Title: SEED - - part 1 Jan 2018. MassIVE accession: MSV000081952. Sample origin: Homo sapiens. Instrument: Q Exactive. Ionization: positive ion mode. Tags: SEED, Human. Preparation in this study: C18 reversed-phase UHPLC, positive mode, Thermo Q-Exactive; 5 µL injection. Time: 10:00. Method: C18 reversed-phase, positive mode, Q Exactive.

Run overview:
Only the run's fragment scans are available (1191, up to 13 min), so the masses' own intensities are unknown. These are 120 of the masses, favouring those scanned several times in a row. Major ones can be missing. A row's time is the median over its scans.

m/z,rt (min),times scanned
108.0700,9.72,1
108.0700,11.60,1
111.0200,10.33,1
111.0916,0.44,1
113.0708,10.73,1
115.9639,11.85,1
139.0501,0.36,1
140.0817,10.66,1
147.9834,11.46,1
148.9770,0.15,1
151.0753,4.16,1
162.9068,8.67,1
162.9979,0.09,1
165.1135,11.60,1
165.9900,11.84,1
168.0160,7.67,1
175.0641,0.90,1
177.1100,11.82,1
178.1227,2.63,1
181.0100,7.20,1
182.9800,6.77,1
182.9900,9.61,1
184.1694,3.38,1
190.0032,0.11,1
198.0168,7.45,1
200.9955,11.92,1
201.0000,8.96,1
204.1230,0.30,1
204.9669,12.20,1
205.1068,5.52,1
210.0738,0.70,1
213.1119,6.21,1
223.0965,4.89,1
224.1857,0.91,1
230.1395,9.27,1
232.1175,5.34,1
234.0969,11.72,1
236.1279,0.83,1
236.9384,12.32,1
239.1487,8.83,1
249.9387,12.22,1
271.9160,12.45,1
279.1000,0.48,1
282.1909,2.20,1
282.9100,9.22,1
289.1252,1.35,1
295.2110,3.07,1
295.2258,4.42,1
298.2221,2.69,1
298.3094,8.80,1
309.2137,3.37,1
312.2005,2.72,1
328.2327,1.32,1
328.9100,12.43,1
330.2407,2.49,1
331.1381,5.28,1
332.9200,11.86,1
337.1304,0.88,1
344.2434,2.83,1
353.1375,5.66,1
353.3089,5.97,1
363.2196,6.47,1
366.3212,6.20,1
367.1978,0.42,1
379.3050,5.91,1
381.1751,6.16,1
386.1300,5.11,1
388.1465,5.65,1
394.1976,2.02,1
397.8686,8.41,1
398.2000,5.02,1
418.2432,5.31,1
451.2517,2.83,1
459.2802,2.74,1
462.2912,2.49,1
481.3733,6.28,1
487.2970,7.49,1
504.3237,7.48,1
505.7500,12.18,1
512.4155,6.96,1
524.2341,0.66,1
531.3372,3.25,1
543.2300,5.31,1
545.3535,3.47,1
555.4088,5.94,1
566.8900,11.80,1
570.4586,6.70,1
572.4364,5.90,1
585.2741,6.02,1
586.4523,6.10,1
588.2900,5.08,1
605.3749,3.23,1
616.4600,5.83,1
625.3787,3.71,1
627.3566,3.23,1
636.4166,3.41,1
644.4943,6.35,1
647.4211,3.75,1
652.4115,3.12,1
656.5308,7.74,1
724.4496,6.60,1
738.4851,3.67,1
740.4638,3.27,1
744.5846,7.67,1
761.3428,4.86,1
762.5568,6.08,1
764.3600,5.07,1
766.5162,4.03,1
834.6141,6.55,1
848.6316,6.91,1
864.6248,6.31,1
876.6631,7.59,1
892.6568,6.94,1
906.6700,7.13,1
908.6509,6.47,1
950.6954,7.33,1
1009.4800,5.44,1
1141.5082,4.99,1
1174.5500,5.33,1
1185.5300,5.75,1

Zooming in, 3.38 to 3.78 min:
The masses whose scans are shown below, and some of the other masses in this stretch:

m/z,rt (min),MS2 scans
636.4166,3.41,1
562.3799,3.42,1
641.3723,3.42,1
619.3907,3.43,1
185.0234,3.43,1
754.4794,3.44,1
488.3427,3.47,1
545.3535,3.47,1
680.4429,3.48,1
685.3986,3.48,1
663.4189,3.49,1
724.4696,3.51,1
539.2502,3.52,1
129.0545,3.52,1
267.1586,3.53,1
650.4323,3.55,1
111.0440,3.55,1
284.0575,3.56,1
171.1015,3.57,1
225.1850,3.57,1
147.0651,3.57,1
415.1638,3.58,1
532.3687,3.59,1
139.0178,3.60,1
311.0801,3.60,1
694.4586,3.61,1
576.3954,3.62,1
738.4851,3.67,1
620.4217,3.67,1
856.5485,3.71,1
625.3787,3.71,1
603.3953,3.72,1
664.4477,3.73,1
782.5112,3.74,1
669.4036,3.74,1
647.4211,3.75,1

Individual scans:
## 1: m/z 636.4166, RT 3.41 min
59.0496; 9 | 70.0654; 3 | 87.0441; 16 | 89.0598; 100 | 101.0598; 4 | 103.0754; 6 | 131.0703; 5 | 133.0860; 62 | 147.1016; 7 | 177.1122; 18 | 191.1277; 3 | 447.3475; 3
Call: Likely formula C28H58O14 ([M+NH4]+, ion C28H62NO14+). Confidence 0.92. Likely class: Organooxygen compounds.
Peak assignments:
- 59.0496 = C3H7O+
- 87.0441 = C4H7O2+
- 89.0598 = C4H9O2+
- 101.0598 = C5H9O2+
- 103.0754 = C5H11O2+
- 131.0703 = C6H11O3+
- 133.0860 = C6H13O3+
- 147.1016 = C7H15O3+
- 177.1122 = C8H17O4+
Possible structures for C28H58O14 [M+NH4]+ (probability):
- CCOCCOCCOCCOCCOCCOCCOCCOCCOCCOCCOCCOCCOCCO: 0.19
- OCCOCCOCCOCCOCCOCCOCCCCOCCOCCOCCOCCOCCOCCO (in silico): 0.13
- something else: 0.68

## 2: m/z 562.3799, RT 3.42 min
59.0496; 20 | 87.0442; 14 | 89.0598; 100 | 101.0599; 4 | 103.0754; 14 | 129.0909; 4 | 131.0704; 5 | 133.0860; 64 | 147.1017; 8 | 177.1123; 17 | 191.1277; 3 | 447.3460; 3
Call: Likely formula C25H52O12 ([M+NH4]+, ion C25H56NO12+). Confidence 0.98. Likely class: Organooxygen compounds.
Peak assignments:
- 59.0496 = C3H7O+
- 87.0442 = C4H7O2+
- 89.0598 = C4H9O2+
- 101.0599 = C5H9O2+
- 103.0754 = C5H11O2+
- 131.0704 = C6H11O3+
- 133.0860 = C6H13O3+
- 147.1017 = C7H15O3+
- 177.1123 = C8H17O4+
Possible structures for C25H52O12 [M+NH4]+ (probability):
- CC(C)OCCOCCOCCOCCOCCOCCOCCOCCOCCOCCOCCO: 0.06
- CCOCCOCCOCCOCCOCCOCCOCCOCCOCCOCCOCCOC: 0.05
- CC(COCCOCCOCCOCCOCCO)OCC(C)OCC(C)OCCOCCOCCO (in silico): 0.04
- something else: 0.85

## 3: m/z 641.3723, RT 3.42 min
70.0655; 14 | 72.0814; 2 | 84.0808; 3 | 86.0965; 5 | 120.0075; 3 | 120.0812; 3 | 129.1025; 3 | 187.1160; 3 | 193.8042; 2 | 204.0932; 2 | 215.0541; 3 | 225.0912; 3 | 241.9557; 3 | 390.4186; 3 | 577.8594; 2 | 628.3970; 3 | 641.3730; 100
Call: Elutes with scan 1, and the two masses fit one molecule, C28H58O14, as [M+NH4]+ there and [M+Na]+ here. From this scan alone: Low-mass fragments fit 129.1025 C6H13N2O+, 120.0812 C8H10N+, 86.0965 C5H12N+, 84.0808 C5H10N+, 72.0814 C4H10N+, 70.0655 C4H8N+.

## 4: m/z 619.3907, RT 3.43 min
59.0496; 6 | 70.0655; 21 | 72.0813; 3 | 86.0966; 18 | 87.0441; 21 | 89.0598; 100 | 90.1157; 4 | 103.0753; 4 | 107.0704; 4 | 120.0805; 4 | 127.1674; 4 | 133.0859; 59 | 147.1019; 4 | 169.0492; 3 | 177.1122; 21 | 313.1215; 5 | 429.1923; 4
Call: Appears at about the same time as scan 1, and together they fit one molecule, C28H58O14, as [M+NH4]+ there and [M+H]+ here. Going by this scan only: Low-mass fragments fit 89.0598 C4H9O2+, 87.0441 C4H7O2+, 86.0966 C5H12N+, 70.0655 C4H8N+, 59.0496 C3H7O+. Formula candidates: C29H55N4O10+ 0.08.

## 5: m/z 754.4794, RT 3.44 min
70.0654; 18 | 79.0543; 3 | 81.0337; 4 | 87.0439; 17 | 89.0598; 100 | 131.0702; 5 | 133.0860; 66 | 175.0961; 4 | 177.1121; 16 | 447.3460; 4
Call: [M+NH4]+ of C33H68O17; a weak lead is OCCCOCCOCCOCCOCCOCCOCCOCCOCCOCCOCCOCCOCCOCCOCCOCCO or something close to it. Confidence 0.51.
Peak assignments:
- 87.0439 = C4H7O2+
- 89.0598 = C4H9O2+
- 131.0702 = C6H11O3+
- 133.0860 = C6H13O3+
- 177.1121 = C8H17O4+

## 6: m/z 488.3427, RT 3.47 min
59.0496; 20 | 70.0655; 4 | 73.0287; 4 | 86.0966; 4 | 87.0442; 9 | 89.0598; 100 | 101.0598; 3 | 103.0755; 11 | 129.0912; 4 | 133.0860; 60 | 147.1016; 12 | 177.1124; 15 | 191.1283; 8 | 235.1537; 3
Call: Likely formula C22H46O10 ([M+NH4]+, ion C22H50NO10+). Confidence 0.98. Likely class: Organooxygen compounds.
Peak assignments:
- 59.0496 = C3H7O+
- 87.0442 = C4H7O2+
- 89.0598 = C4H9O2+
- 103.0755 = C5H11O2+
- 129.0912 = C7H13O2+
- 133.0860 = C6H13O3+
- 147.1016 = C7H15O3+
- 177.1124 = C8H17O4+
- 191.1283 = C9H19O4+
Possible structures for C22H46O10 [M+NH4]+ (probability):
- CCCOCCOCCOCCOCCOCCOCCOCCOCCOCCOC: 0.28
- COCCOCCOCCOCCOCCOCCOCCOCCOCCOC(C)C: 0.11
- something else: 0.61

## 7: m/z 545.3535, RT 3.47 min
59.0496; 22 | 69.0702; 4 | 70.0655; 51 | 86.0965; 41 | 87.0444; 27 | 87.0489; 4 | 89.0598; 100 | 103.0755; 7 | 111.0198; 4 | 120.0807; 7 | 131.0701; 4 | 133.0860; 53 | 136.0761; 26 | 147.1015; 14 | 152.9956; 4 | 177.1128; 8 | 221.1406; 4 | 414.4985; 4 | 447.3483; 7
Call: Elutes with scan 2, and together they fit one molecule, C25H52O12, as [M+NH4]+ there and [M+H]+ here. From this scan alone: Low-mass fragments fit 136.0761 C8H10NO+, 133.0860 C6H13O3+, 120.0807 C8H10N+, 103.0755 C5H11O2+, 89.0598 C4H9O2+, 87.0444 C4H7O2+, 86.0965 C5H12N+, 70.0655 C4H8N+, 59.0496 C3H7O+. Formula candidates: C26H49N4O8+ 0.23.

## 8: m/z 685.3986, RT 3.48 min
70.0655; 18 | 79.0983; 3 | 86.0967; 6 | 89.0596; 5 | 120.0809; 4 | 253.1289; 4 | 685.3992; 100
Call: Low-mass fragments fit 120.0809 C8H10N+, 89.0596 C4H9O2+, 86.0967 C5H12N+, 70.0655 C4H8N+.

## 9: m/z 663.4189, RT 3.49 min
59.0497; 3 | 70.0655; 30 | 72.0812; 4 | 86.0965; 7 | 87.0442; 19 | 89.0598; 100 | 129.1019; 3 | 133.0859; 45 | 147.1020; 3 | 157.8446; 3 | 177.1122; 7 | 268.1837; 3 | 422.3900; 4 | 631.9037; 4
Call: Low-mass fragments fit 89.0598 C4H9O2+, 87.0442 C4H7O2+, 86.0965 C5H12N+, 70.0655 C4H8N+.

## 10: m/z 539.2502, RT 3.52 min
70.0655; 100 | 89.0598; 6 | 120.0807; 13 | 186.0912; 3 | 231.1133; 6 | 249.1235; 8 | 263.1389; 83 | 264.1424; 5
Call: The ion is C28H35N4O7+. Confidence 0.99. Likely class: Polypeptides.
Peak assignments:
- 70.0655 = C4H8N+
- 120.0807 = C8H10N+
- 231.1133 = C13H15N2O2+
- 249.1235 = C13H17N2O3+
- 263.1389 = C14H19N2O3+

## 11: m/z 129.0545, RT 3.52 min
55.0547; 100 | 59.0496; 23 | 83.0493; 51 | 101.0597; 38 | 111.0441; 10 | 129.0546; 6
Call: The ion is C6H9O3+. Confidence 1.00. Likely class: Lactones.
Peak assignments:
- 55.0547 = C4H7+
- 59.0496 = C3H7O+
- 83.0493 = C5H7O+
- 101.0597 = C5H9O2+
- 111.0441 = C6H7O2+
- 129.0546 = C6H9O3+ precursor

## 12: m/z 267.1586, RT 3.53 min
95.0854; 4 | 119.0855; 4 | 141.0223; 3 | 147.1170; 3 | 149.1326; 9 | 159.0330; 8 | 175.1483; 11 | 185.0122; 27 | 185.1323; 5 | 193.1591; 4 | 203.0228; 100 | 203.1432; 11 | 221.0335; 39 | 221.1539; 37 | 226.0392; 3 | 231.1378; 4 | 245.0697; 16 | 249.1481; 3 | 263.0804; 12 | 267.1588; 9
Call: The ion is C15H23O4+. Some main peaks are unassigned, so the spectrum may be mixed.

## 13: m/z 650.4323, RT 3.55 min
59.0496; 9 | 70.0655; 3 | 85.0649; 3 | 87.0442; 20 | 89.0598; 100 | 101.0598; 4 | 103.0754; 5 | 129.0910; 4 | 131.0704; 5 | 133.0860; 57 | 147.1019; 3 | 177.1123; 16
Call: Likely formula C29H60O14 ([M+NH4]+, ion C29H64NO14+). Confidence 0.92. Likely class: Organooxygen compounds.
Peak assignments:
- 59.0496 = C3H7O+
- 87.0442 = C4H7O2+
- 89.0598 = C4H9O2+
- 103.0754 = C5H11O2+
- 131.0704 = C6H11O3+
- 133.0860 = C6H13O3+
- 177.1123 = C8H17O4+

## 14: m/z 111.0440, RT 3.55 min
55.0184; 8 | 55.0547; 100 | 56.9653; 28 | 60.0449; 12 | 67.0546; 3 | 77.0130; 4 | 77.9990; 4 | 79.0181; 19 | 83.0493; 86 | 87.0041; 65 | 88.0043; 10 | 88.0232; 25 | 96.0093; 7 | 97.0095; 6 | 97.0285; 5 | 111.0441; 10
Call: The ion is C6H7O2+. May be an in-source fragment. Confidence 0.98.
Peak assignments:
- 55.0184 = C3H3O+
- 55.0547 = C4H7+
- 79.0181 = C5H3O+
- 83.0493 = C5H7O+
- 97.0285 = C5H5O2+
- 111.0441 = C6H7O2+ precursor

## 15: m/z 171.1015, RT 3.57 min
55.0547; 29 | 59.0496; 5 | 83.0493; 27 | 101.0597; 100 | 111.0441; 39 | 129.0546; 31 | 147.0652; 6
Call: The ion is C9H15O3+. Confidence 1.00.
Peak assignments:
- 55.0547 = C4H7+
- 59.0496 = C3H7O+
- 83.0493 = C5H7O+
- 101.0597 = C5H9O2+
- 111.0441 = C6H7O2+
- 129.0546 = C6H9O3+
Possible structures for C9H16O4 [M+H-H2O]+ (probability):
- 6-oxo-6-propoxyhexanoic acid, CCCOC(=O)CCCCC(=O)O: 0.11
- 6-oxo-6-propan-2-yloxyhexanoic acid, CC(C)OC(=O)CCCCC(=O)O: 0.05
- something else: 0.84

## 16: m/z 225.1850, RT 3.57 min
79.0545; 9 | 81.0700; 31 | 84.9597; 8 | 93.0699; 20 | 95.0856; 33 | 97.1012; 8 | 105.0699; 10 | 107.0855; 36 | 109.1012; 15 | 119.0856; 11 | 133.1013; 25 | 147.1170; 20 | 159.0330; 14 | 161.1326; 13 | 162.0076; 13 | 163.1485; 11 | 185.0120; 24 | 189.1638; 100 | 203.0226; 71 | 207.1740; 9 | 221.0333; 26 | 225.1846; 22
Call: The ion is C14H25O2+. Confidence 0.99.
Peak assignments:
- 79.0545 = C6H7+
- 81.0700 = C6H9+
- 93.0699 = C7H9+
- 95.0856 = C7H11+
- 97.1012 = C7H13+
- 105.0699 = C8H9+
- 107.0855 = C8H11+
- 109.1012 = C8H13+
- 119.0856 = C9H11+
- 147.1170 = C11H15+
- 161.1326 = C12H17+
- 163.1485 = C12H19+
- 189.1638 = C14H21+
- 207.1740 = C14H23O+
- 225.1846 = C14H25O2+ precursor

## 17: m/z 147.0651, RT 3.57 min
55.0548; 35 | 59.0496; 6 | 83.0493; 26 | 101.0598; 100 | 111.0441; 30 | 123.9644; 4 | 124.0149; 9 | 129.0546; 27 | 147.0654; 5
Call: Level 2: adipic acid | C6H10O4 | [M+H]+ | C(CCCC(=O)O)C(=O)O. Belongs to Fatty Acyls.
Peak assignments:
- 55.0548 = C4H7+
- 59.0496 = C3H7O+
- 83.0493 = C5H7O+
- 101.0598 = C5H9O2+
- 111.0441 = C6H7O2+
- 129.0546 = C6H9O3+
- 147.0654 = C6H11O4+ precursor

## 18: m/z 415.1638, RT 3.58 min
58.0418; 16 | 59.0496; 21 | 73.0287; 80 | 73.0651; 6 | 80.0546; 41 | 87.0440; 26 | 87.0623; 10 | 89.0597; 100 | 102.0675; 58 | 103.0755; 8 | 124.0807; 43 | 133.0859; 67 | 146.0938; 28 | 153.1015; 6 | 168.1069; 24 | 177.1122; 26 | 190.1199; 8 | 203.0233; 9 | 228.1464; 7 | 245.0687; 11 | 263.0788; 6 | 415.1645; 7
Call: Low-mass fragments fit 133.0859 C6H13O3+, 103.0755 C5H11O2+, 89.0597 C4H9O2+, 87.0440 C4H7O2+, 73.0651 C4H9O+, 73.0287 C3H5O2+, 59.0496 C3H7O+.

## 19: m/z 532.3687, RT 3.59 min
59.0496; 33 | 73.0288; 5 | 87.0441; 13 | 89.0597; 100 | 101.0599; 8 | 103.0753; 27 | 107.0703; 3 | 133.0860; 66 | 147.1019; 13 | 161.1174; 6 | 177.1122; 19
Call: Likely formula C24H50O11 ([M+NH4]+, ion C24H54NO11+). Confidence 0.89. Likely class: Organooxygen compounds.
Peak assignments:
- 59.0496 = C3H7O+
- 73.0288 = C3H5O2+
- 87.0441 = C4H7O2+
- 89.0597 = C4H9O2+
- 101.0599 = C5H9O2+
- 103.0753 = C5H11O2+
- 133.0860 = C6H13O3+
- 147.1019 = C7H15O3+
- 161.1174 = C8H17O3+
- 177.1122 = C8H17O4+
Possible structures for C24H50O11 [M+NH4]+ (probability):
- COCCOCCOCCOCCOCCOCCOCCOCCOCCOCCOC(C)C: 0.17
- something else: 0.83

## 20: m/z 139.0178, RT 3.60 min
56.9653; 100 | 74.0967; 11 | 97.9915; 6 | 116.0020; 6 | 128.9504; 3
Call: Reads as inorganic or metal-containing ion. Confidence 0.80.

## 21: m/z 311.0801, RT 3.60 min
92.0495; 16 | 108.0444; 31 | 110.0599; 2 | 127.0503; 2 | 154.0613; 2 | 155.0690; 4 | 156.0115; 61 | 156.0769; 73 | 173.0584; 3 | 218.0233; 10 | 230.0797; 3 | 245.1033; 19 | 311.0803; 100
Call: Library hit: Sulfadimethoxine; C12H14N4O4S; [M+H]+; COc1cc(NS(=O)(=O)c2ccc(N)cc2)nc(OC)n1. The isomer Sulfadoxine (COc1ncnc(NS(=O)(=O)c2ccc(N)cc2)c1OC) fits about as well. Class: Benzene and substituted derivatives.
Peak assignments:
- 92.0495 = C6H6N+
- 108.0444 = C6H6NO+
- 110.0599 = C6H8NO+
- 127.0503 = C5H7N2O2+
- 154.0613 = C6H8N3O2+
- 156.0115 = C6H6NO2S+
- 156.0769 = C6H10N3O2+
- 218.0233 = C6H8N3O4S+
- 245.1033 = C12H13N4O2+
- 311.0803 = C12H15N4O4S+ precursor

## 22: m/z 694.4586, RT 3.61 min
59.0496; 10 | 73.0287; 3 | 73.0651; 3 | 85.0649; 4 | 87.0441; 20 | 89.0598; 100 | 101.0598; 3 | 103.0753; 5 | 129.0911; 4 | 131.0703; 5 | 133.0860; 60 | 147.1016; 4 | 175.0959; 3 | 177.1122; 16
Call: Likely formula C31H64O15 ([M+NH4]+, ion C31H68NO15+). Confidence 0.85. Likely class: Organooxygen compounds.
Peak assignments:
- 59.0496 = C3H7O+
- 87.0441 = C4H7O2+
- 89.0598 = C4H9O2+
- 103.0753 = C5H11O2+
- 131.0703 = C6H11O3+
- 133.0860 = C6H13O3+
- 147.1016 = C7H15O3+
- 177.1122 = C8H17O4+

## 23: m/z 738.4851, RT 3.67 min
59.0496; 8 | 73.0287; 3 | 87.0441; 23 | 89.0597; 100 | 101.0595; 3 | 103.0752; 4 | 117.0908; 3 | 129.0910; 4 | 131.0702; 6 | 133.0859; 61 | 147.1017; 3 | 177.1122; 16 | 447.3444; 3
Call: Likely formula C33H68O16 ([M+NH4]+, ion C33H72NO16+). Confidence 0.81. Likely class: Organooxygen compounds.
Peak assignments:
- 59.0496 = C3H7O+
- 87.0441 = C4H7O2+
- 89.0597 = C4H9O2+
- 129.0910 = C7H13O2+
- 131.0702 = C6H11O3+
- 133.0859 = C6H13O3+
- 177.1122 = C8H17O4+
Possible structures for C33H68O16 [M+NH4]+ (probability):
- CCCOCCOCCOCCOCCOCCOCCOCCOCCOCCOCCOCCOCCOCCOCCOCCO: 0.20
- something else: 0.80

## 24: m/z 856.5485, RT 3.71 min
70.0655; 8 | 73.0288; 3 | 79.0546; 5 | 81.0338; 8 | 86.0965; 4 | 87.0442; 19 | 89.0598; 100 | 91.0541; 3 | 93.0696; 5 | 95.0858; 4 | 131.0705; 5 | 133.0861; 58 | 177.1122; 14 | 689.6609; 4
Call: Tentative composition C38H82NO19+. Confidence 0.66. Likely class: Organooxygen compounds.
Peak assignments:
- 79.0546 = C6H7+
- 81.0338 = C5H5O+
- 87.0442 = C4H7O2+
- 89.0598 = C4H9O2+
- 93.0696 = C7H9+
- 95.0858 = C7H11+
- 131.0705 = C6H11O3+
- 133.0861 = C6H13O3+
- 177.1122 = C8H17O4+
Possible structures for C38H78O19 [M+NH4]+ (probability):
- CCC(CO)(COCCOCCOCCOCCOCCOCCOCCOCCO)COCCOCCOCCOCCOCCOCCOCCOCCO (in silico): 0.08
- OCCOCCOCCOCCOCCOCCOCCOCCOCCCCOCCOCCOCCOCCOCCOCCOCCOCCOCCO: 0.04
- something else: 0.88

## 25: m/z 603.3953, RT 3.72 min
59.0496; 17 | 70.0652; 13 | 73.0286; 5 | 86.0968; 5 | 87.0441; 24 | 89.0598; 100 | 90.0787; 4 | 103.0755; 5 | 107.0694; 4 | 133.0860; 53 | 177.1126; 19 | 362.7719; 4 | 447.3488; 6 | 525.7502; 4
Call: Low-mass fragments fit 133.0860 C6H13O3+, 103.0755 C5H11O2+, 89.0598 C4H9O2+, 87.0441 C4H7O2+, 73.0286 C3H5O2+, 70.0652 C4H8N+, 59.0496 C3H7O+. Formula candidates: C29H55N4O9+ 0.11.

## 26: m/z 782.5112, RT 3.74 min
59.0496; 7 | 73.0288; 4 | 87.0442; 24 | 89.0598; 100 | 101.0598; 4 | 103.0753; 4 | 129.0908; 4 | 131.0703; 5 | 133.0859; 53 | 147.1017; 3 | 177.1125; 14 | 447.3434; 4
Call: Tentative composition C35H76NO17+. Confidence 0.63.
Peak assignments:
- 59.0496 = C3H7O+
- 87.0442 = C4H7O2+
- 89.0598 = C4H9O2+
- 103.0753 = C5H11O2+
- 131.0703 = C6H11O3+
- 133.0859 = C6H13O3+
- 177.1125 = C8H17O4+

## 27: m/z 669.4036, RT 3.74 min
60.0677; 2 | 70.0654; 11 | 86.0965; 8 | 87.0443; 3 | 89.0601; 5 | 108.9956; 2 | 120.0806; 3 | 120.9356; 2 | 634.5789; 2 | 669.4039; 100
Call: Low-mass fragments fit 120.0806 C8H10N+, 89.0601 C4H9O2+, 87.0443 C4H7O2+, 86.0965 C5H12N+, 70.0654 C4H8N+.

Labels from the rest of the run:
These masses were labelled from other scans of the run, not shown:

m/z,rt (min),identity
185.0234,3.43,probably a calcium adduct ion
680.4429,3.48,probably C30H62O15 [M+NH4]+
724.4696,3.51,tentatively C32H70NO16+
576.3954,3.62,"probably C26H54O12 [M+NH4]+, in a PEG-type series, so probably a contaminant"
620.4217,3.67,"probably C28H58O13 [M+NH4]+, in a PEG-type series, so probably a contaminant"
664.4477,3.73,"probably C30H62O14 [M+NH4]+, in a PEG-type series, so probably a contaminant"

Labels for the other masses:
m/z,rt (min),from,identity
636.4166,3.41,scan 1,probably C28H58O14 [M+NH4]+
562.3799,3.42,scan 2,"probably C25H52O12 [M+NH4]+, in a PEG-type series, so probably a contaminant"
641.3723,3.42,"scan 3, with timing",probably [M+Na]+ of the molecule that gives 636.4166 (C28H58O14)
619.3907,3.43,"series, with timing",probably [M+H]+ of the molecule that gives 636.4166 (C28H58O14)
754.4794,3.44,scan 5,"tentatively OCCCOCCOCCOCCOCCOCCOCCOCCOCCOCCOCCOCCOCCOCCOCCOCCO or an isomer, C33H68O17 [M+NH4]+, usually a lab contaminant"
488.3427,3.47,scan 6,"probably C22H46O10 [M+NH4]+, in a PEG-type series, so probably a contaminant"
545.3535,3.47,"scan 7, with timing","probably [M+H]+ of the molecule that gives 562.3799 (C25H52O12), in a PEG-type series, so probably a contaminant"
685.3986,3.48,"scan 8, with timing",probably [M+Na]+ of the molecule that gives 680.4429 (C30H62O15)
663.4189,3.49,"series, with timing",probably [M+H]+ of the molecule that gives 680.4429 (C30H62O15)
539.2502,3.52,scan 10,C28H35N4O7+
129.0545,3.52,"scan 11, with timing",probably [M+H-H2O]+ of the molecule that gives 147.0651 (putatively adipic acid)
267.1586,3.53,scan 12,probably C15H23O4+ (the spectrum may be mixed)
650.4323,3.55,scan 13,"probably C29H60O14 [M+NH4]+, in a PEG-type series, so probably a contaminant"
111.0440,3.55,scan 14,C6H7O2+
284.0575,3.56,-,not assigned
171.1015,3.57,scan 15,C9H15O3+
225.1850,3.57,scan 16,C14H25O2+
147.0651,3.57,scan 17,"putatively adipic acid, C6H10O4 [M+H]+"
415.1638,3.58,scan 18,not assigned
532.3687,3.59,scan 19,"probably C24H50O11 [M+NH4]+, in a PEG-type series, so probably a contaminant"
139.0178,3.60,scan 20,probably an inorganic or metal-containing ion
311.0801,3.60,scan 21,"putatively Sulfadimethoxine or an isomer, C12H14N4O4S [M+H]+, often an added standard"
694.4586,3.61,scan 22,"probably C31H64O15 [M+NH4]+, in a PEG-type series, so probably a contaminant"
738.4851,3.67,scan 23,"probably C33H68O16 [M+NH4]+, in a PEG-type series, so probably a contaminant"
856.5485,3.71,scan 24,tentatively C38H82NO19+
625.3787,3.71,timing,"probably [M+Na]+ of the molecule that gives 620.4217 (C28H58O13), in a PEG-type series, so probably a contaminant"
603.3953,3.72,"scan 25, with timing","probably [M+H]+ of the molecule that gives 620.4217 (C28H58O13), in a PEG-type series, so probably a contaminant"
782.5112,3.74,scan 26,"tentatively C35H76NO17+, in a PEG-type series, so probably a contaminant"
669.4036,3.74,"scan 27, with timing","probably [M+Na]+ of the molecule that gives 664.4477 (C30H62O14), in a PEG-type series, so probably a contaminant"
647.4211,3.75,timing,"probably [M+H]+ of the molecule that gives 664.4477 (C30H62O14), in a PEG-type series, so probably a contaminant"

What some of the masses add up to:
- At 3.41 min, 3 masses probably come from one molecule, C28H58O14: 636.4166 [M+NH4]+, 619.3907 [M+H]+ and 641.3723 [M+Na]+.
- At 3.42 min, 2 masses probably come from one molecule, C25H52O12, in a PEG-type series, so probably a contaminant: 562.3799 [M+NH4]+ and 545.3535 [M+H]+.
- At 3.48 min, 3 masses probably come from one molecule, C30H62O15: 680.4429 [M+NH4]+, 663.4189 [M+H]+ and 685.3986 [M+Na]+.
- At 3.57 min, 2 masses probably come from one molecule, putatively adipic acid (C6H10O4): 147.0651 [M+H]+ and 129.0545 [M+H-H2O]+.
- At 3.67 min, 3 masses probably come from one molecule, C28H58O13, in a PEG-type series, so probably a contaminant: 620.4217 [M+NH4]+, 603.3953 [M+H]+ and 625.3787 [M+Na]+.
- At 3.73 min, 3 masses probably come from one molecule, C30H62O14, in a PEG-type series, so probably a contaminant: 664.4477 [M+NH4]+, 647.4211 [M+H]+ and 669.4036 [M+Na]+.